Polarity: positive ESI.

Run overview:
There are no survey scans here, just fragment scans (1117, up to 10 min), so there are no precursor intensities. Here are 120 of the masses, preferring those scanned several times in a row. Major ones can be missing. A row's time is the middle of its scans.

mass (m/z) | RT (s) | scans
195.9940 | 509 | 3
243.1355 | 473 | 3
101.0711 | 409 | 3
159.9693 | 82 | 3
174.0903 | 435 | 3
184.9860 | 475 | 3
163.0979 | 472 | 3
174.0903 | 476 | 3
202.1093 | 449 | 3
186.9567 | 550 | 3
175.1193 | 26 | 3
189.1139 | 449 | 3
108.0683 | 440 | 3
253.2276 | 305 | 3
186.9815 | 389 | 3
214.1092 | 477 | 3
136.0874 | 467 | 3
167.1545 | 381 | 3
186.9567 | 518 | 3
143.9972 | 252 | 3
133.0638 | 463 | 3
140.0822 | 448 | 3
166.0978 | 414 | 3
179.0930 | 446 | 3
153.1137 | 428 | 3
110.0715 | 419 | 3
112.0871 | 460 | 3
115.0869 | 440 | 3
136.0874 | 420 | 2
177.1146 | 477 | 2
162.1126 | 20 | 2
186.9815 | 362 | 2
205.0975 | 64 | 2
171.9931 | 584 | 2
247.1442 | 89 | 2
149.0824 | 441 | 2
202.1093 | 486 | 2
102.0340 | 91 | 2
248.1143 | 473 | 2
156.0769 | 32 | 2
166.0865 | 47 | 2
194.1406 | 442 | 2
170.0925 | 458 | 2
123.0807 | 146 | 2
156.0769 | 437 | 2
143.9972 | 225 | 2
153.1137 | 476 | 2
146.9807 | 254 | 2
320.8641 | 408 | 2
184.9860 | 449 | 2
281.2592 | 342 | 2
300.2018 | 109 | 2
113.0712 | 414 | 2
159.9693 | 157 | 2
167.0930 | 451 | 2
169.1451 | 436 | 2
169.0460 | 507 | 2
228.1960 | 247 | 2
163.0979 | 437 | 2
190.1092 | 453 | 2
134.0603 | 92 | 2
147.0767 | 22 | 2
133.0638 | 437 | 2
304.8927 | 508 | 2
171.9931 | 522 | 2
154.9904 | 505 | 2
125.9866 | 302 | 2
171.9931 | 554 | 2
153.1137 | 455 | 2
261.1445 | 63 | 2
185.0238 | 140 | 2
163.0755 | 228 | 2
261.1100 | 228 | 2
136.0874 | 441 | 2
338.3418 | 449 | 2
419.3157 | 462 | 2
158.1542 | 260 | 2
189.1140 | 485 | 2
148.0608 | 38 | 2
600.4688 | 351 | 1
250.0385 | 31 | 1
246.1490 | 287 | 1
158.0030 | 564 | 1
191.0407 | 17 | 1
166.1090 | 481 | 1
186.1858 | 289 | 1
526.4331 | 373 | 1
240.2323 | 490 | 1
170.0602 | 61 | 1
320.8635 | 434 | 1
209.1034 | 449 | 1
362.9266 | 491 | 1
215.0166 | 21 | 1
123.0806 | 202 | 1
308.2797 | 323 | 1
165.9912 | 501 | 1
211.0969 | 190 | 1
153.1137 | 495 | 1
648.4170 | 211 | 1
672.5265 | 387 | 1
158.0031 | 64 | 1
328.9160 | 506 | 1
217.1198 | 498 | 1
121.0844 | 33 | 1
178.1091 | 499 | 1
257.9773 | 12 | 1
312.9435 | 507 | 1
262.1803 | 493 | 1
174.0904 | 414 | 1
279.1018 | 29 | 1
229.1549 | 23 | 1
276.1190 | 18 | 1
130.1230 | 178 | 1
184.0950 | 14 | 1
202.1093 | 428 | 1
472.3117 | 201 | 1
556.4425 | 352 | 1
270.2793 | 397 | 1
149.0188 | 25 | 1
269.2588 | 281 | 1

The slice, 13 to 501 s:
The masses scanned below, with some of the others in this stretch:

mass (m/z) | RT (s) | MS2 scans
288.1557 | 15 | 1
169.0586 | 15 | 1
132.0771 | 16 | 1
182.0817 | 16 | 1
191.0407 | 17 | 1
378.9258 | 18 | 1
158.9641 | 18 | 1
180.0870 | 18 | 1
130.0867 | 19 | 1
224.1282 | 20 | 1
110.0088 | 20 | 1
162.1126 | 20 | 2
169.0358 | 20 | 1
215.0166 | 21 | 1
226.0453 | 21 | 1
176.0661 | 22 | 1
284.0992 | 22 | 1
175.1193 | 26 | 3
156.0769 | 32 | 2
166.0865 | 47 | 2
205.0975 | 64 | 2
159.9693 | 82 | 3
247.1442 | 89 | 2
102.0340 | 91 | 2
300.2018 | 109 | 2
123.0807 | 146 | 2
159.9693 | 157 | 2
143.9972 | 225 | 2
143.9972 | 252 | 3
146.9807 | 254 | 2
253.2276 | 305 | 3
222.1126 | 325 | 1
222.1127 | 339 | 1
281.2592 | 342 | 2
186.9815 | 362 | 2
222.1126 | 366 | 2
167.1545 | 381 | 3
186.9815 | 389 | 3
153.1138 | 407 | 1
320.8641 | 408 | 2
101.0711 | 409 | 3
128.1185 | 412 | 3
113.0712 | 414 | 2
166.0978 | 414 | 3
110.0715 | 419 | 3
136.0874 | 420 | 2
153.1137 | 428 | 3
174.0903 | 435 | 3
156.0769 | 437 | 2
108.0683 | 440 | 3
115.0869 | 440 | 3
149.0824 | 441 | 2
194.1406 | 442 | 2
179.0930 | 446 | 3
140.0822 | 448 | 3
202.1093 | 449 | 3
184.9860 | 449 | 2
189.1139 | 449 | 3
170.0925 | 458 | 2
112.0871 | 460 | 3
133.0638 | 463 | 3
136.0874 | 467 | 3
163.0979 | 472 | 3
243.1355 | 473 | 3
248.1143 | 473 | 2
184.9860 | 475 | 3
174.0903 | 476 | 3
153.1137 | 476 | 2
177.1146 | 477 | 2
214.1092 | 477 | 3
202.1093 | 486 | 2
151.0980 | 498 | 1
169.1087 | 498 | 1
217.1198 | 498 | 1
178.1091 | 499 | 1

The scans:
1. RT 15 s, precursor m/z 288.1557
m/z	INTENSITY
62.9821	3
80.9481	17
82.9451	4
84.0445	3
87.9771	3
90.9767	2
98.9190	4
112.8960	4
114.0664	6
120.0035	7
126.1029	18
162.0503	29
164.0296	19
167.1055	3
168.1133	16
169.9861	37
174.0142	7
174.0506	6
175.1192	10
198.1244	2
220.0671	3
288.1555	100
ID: Ion formula probably C12H22N3O5+. This spectrum alone may not be enough to confirm it.
Candidates for C12H21N3O5 [M+H]+, with the chance of each:
0.27 Pro-Ala-Thr, CC(NC(=O)C1CCCN1)C(=O)NC(C(=O)O)C(C)O
0.73 other
Peak assignments:
84.0445 = C4H6NO+
114.0664 = C4H8N3O+
126.1029 = C6H12N3+
162.0503 = C4H8N3O4+
164.0296 = C3H6N3O5+
168.1133 = C8H14N3O+
174.0142 = C4H4N3O5+
174.0506 = C5H8N3O4+
198.1244 = C9H16N3O2+
288.1555 = precursor

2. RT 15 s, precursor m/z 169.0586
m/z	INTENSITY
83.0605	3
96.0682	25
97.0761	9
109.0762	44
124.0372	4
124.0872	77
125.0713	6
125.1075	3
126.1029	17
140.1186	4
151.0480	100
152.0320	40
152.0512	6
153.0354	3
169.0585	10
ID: C5H10N2O3, seen as [M+Na]+; assigned to Glutamine, NC(=O)CCC(N)C(=O)O. Class: Carboxylic acids and derivatives.
Candidates for C5H10N2O3 [M+Na]+, with the chance of each:
0.94 Glutamine, NC(=O)CCC(N)C(=O)O
0.06 other
Peak assignments:
124.0372 = C4H7NNaO2+
151.0480 = C5H8N2NaO2+
152.0320 = C5H7NNaO3+
169.0585 = precursor

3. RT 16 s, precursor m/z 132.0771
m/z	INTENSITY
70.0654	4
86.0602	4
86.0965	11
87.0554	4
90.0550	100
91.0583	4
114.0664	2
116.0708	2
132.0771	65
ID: [M+H]+ of C4H9N3O2, probably Creatine, CN(CC(=O)O)C(=N)N. Class: Carboxylic acids and derivatives.
Candidates for C4H9N3O2 [M+H]+, with the chance of each:
0.89 Creatine, CN(CC(=O)O)C(=N)N
0.11 other
Peak assignments:
90.0550 = C3H8NO2+
132.0771 = precursor

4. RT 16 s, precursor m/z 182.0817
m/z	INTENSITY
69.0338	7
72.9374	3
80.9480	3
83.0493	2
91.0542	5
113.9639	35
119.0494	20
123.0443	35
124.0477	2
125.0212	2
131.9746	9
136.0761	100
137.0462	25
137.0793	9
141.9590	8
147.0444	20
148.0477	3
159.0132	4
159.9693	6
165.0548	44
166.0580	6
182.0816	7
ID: [M+H]+ of C9H11NO3, probably Tyrosine, NC(Cc1ccc(O)cc1)C(=O)O.
Candidates for C9H11NO3 [M+H]+, with the chance of each:
0.75 Tyrosine, NC(Cc1ccc(O)cc1)C(=O)O
0.25 other
Peak assignments:
69.0338 = C4H5O+
91.0542 = C7H7+ benzyl/tropylium
119.0494 = C8H7O+
123.0443 = C7H7O2+
136.0761 = C8H10NO+ tyrosine immonium
147.0444 = C9H7O2+
165.0548 = C9H9O3+
182.0816 = precursor

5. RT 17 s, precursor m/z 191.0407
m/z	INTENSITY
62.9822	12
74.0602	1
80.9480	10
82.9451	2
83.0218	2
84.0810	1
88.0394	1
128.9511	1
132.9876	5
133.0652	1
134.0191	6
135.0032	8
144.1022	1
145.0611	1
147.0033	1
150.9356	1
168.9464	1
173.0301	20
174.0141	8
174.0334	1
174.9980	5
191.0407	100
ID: Appears at about the same time as scan 2, and together they fit one molecule, C5H10N2O3, as [M+Na]+ there and [M+2Na-H]+ here. Without that clue: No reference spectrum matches. No formula scored well. Neutral losses: NH3 to 174.0141, H2O to 173.0301.

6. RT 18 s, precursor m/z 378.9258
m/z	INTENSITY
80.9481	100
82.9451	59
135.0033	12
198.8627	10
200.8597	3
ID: Likely inorganic or metal-containing ion.

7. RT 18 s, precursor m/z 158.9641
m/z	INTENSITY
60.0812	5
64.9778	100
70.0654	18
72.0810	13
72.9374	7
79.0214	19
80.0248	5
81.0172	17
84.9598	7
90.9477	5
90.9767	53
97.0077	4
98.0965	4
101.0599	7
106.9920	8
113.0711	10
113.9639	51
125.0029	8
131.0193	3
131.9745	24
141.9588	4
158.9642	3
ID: Likely salt cluster ion. This scan alone may not settle the call.

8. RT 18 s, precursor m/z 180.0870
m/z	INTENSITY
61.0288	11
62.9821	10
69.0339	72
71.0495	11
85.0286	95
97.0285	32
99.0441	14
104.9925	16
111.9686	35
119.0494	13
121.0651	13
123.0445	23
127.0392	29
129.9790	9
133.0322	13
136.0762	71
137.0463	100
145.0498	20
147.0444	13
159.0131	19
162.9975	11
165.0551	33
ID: Ion formula probably C6H14NO5+. This scan alone may not settle the call. Much of the strong signal is not assigned to this ion.

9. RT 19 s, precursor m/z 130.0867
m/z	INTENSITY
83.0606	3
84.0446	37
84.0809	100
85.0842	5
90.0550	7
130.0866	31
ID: Tentatively Pipecolic acid, O=C(O)C1CCCCN1 (C6H11NO2, [M+H]+).
Candidates for C6H11NO2 [M+H]+, with the chance of each:
0.69 Pipecolic acid, O=C(O)C1CCCCN1
0.31 other
Peak assignments:
84.0446 = C4H6NO+
84.0809 = C5H10N+
90.0550 = C3H8NO2+
130.0866 = precursor

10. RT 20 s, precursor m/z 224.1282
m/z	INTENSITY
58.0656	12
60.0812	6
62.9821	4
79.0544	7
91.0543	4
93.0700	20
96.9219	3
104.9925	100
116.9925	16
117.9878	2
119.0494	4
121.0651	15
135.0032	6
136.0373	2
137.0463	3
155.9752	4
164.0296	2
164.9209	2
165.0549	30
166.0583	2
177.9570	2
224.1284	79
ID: Ion formula probably C12H18NO3+.

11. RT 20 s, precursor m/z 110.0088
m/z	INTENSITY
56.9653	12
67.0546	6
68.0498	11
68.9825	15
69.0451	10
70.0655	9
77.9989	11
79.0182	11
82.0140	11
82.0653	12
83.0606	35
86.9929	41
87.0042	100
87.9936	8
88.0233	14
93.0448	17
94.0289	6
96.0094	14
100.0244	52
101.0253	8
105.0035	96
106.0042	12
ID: Probably not a sample metabolite as such: magnesium adduct ion, MgC3H4NO2+.

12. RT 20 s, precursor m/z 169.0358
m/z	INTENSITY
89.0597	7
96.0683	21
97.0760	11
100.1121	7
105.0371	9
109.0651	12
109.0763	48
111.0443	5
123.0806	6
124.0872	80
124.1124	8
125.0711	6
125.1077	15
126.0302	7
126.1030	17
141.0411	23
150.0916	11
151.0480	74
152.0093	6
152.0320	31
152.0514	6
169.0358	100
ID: Composition C5H5N4O3+; not identified further. Much of the strong signal is not assigned to this ion.

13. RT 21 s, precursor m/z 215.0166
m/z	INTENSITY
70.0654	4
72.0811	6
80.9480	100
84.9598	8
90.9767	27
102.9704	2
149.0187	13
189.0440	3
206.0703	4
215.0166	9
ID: Likely inorganic or metal-containing ion.

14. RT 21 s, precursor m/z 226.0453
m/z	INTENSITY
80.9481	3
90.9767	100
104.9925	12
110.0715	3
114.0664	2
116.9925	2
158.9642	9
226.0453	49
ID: Appears at about the same time as scan 4, and the two masses fit one molecule, C9H11NO3, as [M+H]+ there and [M+2Na-H]+ here. Without that clue: Likely inorganic or metal-containing ion.

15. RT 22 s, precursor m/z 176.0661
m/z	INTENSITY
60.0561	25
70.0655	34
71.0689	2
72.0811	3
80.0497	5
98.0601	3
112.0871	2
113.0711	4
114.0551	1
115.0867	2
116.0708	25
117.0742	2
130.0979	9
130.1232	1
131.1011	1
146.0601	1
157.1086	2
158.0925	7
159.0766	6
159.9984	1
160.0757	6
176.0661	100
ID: Ion formula probably C5H10N3O4+. This scan alone may not settle the call.

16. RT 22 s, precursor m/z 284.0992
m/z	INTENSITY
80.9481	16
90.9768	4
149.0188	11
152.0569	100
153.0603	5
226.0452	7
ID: Tentatively Guanosine, Nc1nc2c(ncn2C2OC(CO)C(O)C2O)c(=O)[nH]1 (C10H13N5O5, [M+H]+). Class: Purine nucleosides.
Candidates for C10H13N5O5 [M+H]+, with the chance of each:
0.51 Guanosine, Nc1nc2c(ncn2C2OC(CO)C(O)C2O)c(=O)[nH]1
0.09 Crotonoside, Nc1nc(O)nc2c1ncn2C1OC(CO)C(O)C1O
0.40 other
Peak assignments:
149.0188 = C3H5N2O5+
152.0569 = C5H6N5O+

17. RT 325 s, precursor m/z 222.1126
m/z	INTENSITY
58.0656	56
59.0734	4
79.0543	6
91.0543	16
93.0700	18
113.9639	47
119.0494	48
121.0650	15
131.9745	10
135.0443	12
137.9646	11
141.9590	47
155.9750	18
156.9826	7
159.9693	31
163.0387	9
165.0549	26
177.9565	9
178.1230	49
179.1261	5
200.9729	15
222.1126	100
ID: Composition C12H16NO3+; not identified further.
Peak assignments:
58.0656 = C3H8N+
79.0543 = C6H7+
91.0543 = C7H7+
93.0700 = C7H9+
119.0494 = C8H7O+
121.0650 = C8H9O+
135.0443 = C8H7O2+
163.0387 = C9H7O3+
165.0549 = C9H9O3+
178.1230 = C11H16NO+
222.1126 = precursor

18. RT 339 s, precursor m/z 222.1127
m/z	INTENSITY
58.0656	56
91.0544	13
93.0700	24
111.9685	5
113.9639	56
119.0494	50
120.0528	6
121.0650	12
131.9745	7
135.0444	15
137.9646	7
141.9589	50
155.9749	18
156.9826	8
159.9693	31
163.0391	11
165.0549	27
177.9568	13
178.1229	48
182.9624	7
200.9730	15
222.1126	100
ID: Composition C12H16NO3+; not identified further.
Peak assignments:
58.0656 = C3H8N+
91.0544 = C7H7+
93.0700 = C7H9+
119.0494 = C8H7O+
121.0650 = C8H9O+
135.0444 = C8H7O2+
163.0391 = C9H7O3+
165.0549 = C9H9O3+
178.1229 = C11H16NO+
222.1126 = precursor

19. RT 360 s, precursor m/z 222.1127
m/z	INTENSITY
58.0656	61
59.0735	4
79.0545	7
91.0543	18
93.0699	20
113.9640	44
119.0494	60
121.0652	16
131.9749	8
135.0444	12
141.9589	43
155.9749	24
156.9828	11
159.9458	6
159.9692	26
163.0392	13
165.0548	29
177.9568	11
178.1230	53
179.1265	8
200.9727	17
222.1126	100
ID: Composition C12H16NO3+; not identified further.
Peak assignments:
58.0656 = C3H8N+
79.0545 = C6H7+
91.0543 = C7H7+
93.0699 = C7H9+
119.0494 = C8H7O+
121.0652 = C8H9O+
135.0444 = C8H7O2+
163.0392 = C9H7O3+
165.0548 = C9H9O3+
178.1230 = C11H16NO+
222.1126 = precursor

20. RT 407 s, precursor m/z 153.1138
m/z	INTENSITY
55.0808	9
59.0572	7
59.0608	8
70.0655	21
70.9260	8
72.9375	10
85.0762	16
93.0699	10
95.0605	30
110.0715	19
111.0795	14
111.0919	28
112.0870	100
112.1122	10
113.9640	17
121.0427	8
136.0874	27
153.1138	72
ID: Composition C7H13N4+; not identified further.
Peak assignments:
59.0608 = C2H7N2+
70.0655 = C4H8N+
85.0762 = C4H9N2+
95.0605 = C5H7N2+
110.0715 = C5H8N3+
111.0919 = C6H11N2+
112.0870 = C5H10N3+
136.0874 = C7H10N3+
153.1138 = precursor

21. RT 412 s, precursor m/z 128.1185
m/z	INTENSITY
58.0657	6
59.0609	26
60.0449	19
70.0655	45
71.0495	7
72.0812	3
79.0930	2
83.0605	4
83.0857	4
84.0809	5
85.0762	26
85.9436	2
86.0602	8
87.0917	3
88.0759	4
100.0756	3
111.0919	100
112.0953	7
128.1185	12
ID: Composition C6H14N3+; not identified further.
Candidates for C6H13N3 [M+H]+, with the chance of each:
0.10 2-(2-methyl-4,5-dihydroimidazol-1-yl)ethanamine, CC1=NCCN1CCN
0.90 other
Peak assignments:
58.0657 = C3H8N+
59.0609 = C2H7N2+
70.0655 = C4H8N+
83.0605 = C4H7N2+
84.0809 = C5H10N+
85.0762 = C4H9N2+
111.0919 = C6H11N2+
128.1185 = precursor

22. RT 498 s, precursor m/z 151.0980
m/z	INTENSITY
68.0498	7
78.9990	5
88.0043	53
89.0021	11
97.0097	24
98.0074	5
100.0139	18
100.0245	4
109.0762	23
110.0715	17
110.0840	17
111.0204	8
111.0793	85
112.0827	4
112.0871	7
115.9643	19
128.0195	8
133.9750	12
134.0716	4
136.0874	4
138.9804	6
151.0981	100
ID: Composition C7H11N4+; not identified further. This ion alone may not settle the call.
Peak assignments:
68.0498 = C4H6N+
109.0762 = C6H9N2+
110.0715 = C5H8N3+
112.0871 = C5H10N3+
134.0716 = C7H8N3+
151.0981 = precursor

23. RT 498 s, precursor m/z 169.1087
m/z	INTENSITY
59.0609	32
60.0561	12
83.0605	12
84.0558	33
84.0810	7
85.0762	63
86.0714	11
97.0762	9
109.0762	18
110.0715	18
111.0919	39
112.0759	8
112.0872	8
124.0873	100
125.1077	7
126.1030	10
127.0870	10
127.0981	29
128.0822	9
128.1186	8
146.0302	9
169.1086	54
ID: Ion formula probably C7H13N4O+.
Peak assignments:
59.0609 = C2H7N2+
83.0605 = C4H7N2+
84.0558 = C3H6N3+
84.0810 = C5H10N+
85.0762 = C4H9N2+
86.0714 = C3H8N3+
97.0762 = C5H9N2+
109.0762 = C6H9N2+
110.0715 = C5H8N3+
111.0919 = C6H11N2+
112.0759 = C6H10NO+
112.0872 = C5H10N3+
124.0873 = C6H10N3+
126.1030 = C6H12N3+
127.0870 = C6H11N2O+
127.0981 = C5H11N4+
128.0822 = C5H10N3O+
169.1086 = precursor

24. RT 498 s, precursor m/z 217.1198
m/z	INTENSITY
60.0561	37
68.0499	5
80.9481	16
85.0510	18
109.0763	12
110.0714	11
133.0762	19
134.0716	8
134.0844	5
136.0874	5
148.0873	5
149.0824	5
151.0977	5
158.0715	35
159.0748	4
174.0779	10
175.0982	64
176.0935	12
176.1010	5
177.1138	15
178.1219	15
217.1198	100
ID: Likely formula C10H12N6 ([M+H]+, ion C10H13N6+).
Peak assignments:
68.0499 = C4H6N+
109.0763 = C6H9N2+
110.0714 = C5H8N3+
133.0762 = C8H9N2+
134.0716 = C7H8N3+
136.0874 = C7H10N3+
148.0873 = C8H10N3+
149.0824 = C7H9N4+
151.0977 = C7H11N4+
158.0715 = C9H8N3+
174.0779 = C8H8N5+
175.0982 = C9H11N4+
176.0935 = C8H10N5+
217.1198 = precursor

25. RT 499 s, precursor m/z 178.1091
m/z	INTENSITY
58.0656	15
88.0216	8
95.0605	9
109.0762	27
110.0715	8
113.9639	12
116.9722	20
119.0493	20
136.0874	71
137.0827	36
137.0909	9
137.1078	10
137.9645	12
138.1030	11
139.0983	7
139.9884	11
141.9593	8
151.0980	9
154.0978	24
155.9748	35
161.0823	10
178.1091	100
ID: Composition C8H12N5+; not identified further.
Peak assignments:
58.0656 = C3H8N+
95.0605 = C5H7N2+
109.0762 = C6H9N2+
110.0715 = C5H8N3+
136.0874 = C7H10N3+
137.0827 = C6H9N4+
138.1030 = C7H12N3+
139.0983 = C6H11N4+
151.0980 = C7H11N4+
161.0823 = C8H9N4+
178.1091 = precursor

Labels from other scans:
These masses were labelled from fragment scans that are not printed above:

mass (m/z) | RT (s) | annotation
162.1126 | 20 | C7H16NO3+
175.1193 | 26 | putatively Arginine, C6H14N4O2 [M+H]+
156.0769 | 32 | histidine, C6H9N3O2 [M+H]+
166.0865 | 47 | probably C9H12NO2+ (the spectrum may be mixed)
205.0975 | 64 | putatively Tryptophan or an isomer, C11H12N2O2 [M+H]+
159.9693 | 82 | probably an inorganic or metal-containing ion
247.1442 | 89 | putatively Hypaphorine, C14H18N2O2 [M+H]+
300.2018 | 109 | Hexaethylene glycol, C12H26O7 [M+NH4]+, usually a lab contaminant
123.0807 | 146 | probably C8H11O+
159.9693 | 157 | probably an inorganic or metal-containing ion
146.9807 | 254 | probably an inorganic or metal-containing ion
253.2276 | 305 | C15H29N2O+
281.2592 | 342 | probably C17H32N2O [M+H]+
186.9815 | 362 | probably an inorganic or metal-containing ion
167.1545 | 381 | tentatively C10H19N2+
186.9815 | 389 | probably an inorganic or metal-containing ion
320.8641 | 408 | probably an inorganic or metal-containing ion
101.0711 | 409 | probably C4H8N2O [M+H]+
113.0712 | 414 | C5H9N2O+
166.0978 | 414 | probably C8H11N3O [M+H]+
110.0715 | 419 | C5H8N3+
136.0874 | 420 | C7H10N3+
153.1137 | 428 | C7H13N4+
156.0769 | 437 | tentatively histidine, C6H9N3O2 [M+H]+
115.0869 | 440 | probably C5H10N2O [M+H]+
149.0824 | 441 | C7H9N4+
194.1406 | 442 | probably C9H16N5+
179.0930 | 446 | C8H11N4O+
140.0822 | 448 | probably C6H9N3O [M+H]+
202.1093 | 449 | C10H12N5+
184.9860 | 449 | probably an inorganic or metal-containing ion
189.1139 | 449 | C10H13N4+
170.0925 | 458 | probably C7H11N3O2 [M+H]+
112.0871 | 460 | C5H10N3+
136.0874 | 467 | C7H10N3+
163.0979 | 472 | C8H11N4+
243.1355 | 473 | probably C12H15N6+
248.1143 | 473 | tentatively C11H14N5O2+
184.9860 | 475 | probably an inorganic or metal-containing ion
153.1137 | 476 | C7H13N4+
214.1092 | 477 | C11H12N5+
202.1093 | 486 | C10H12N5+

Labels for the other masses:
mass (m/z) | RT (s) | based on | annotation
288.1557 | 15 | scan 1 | tentatively C12H22N3O5+
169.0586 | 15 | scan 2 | Glutamine, C5H10N2O3 [M+Na]+
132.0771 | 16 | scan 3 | likely Creatine, C4H9N3O2 [M+H]+
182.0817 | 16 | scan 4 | likely Tyrosine, C9H11NO3 [M+H]+
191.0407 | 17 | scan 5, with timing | probably [M+2Na-H]+ of the molecule that gives 169.0586 (Glutamine)
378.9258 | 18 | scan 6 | probably an inorganic or metal-containing ion
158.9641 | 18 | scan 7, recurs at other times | probably a salt cluster ion (perhaps background, or a peak's tail)
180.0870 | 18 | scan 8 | tentatively C6H14NO5+ (the spectrum may be mixed)
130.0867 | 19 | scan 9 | tentatively Pipecolic acid, C6H11NO2 [M+H]+
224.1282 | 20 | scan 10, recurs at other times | tentatively C12H18NO3+ (perhaps background, or a peak's tail)
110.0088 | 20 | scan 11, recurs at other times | probably a magnesium adduct ion (perhaps background, or a peak's tail)
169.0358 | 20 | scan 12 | probably C5H5N4O3+ (the spectrum may be mixed)
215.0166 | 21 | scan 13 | probably an inorganic or metal-containing ion
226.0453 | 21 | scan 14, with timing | probably [M+2Na-H]+ of the molecule that gives 182.0817 (likely Tyrosine)
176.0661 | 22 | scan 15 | tentatively C5H10N3O4+
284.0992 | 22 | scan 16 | tentatively Guanosine, C10H13N5O5 [M+H]+
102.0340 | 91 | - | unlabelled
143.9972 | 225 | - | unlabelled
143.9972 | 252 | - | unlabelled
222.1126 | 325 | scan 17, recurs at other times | C12H16NO3+ (perhaps background, or a peak's tail)
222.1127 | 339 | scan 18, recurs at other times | C12H16NO3+ (perhaps background, or a peak's tail)
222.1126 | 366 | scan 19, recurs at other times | C12H16NO3+ (perhaps background, or a peak's tail)
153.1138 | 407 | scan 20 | C7H13N4+
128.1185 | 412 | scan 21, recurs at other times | C6H14N3+ (perhaps background, or a peak's tail)
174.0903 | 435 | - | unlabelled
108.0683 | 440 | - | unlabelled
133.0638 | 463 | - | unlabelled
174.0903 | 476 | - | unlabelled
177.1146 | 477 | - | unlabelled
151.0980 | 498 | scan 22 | probably C7H11N4+
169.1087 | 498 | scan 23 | tentatively C7H13N4O+
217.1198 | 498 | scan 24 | probably C10H12N6 [M+H]+
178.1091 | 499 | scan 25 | C8H12N5+

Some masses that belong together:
- At 15 s, 2 masses probably come from one molecule, Glutamine (C5H10N2O3): 169.0586 [M+Na]+ and 191.0407 [M+2Na-H]+.
- At 16 s, 2 masses probably come from one molecule, likely Tyrosine (C9H11NO3): 182.0817 [M+H]+ and 226.0453 [M+2Na-H]+.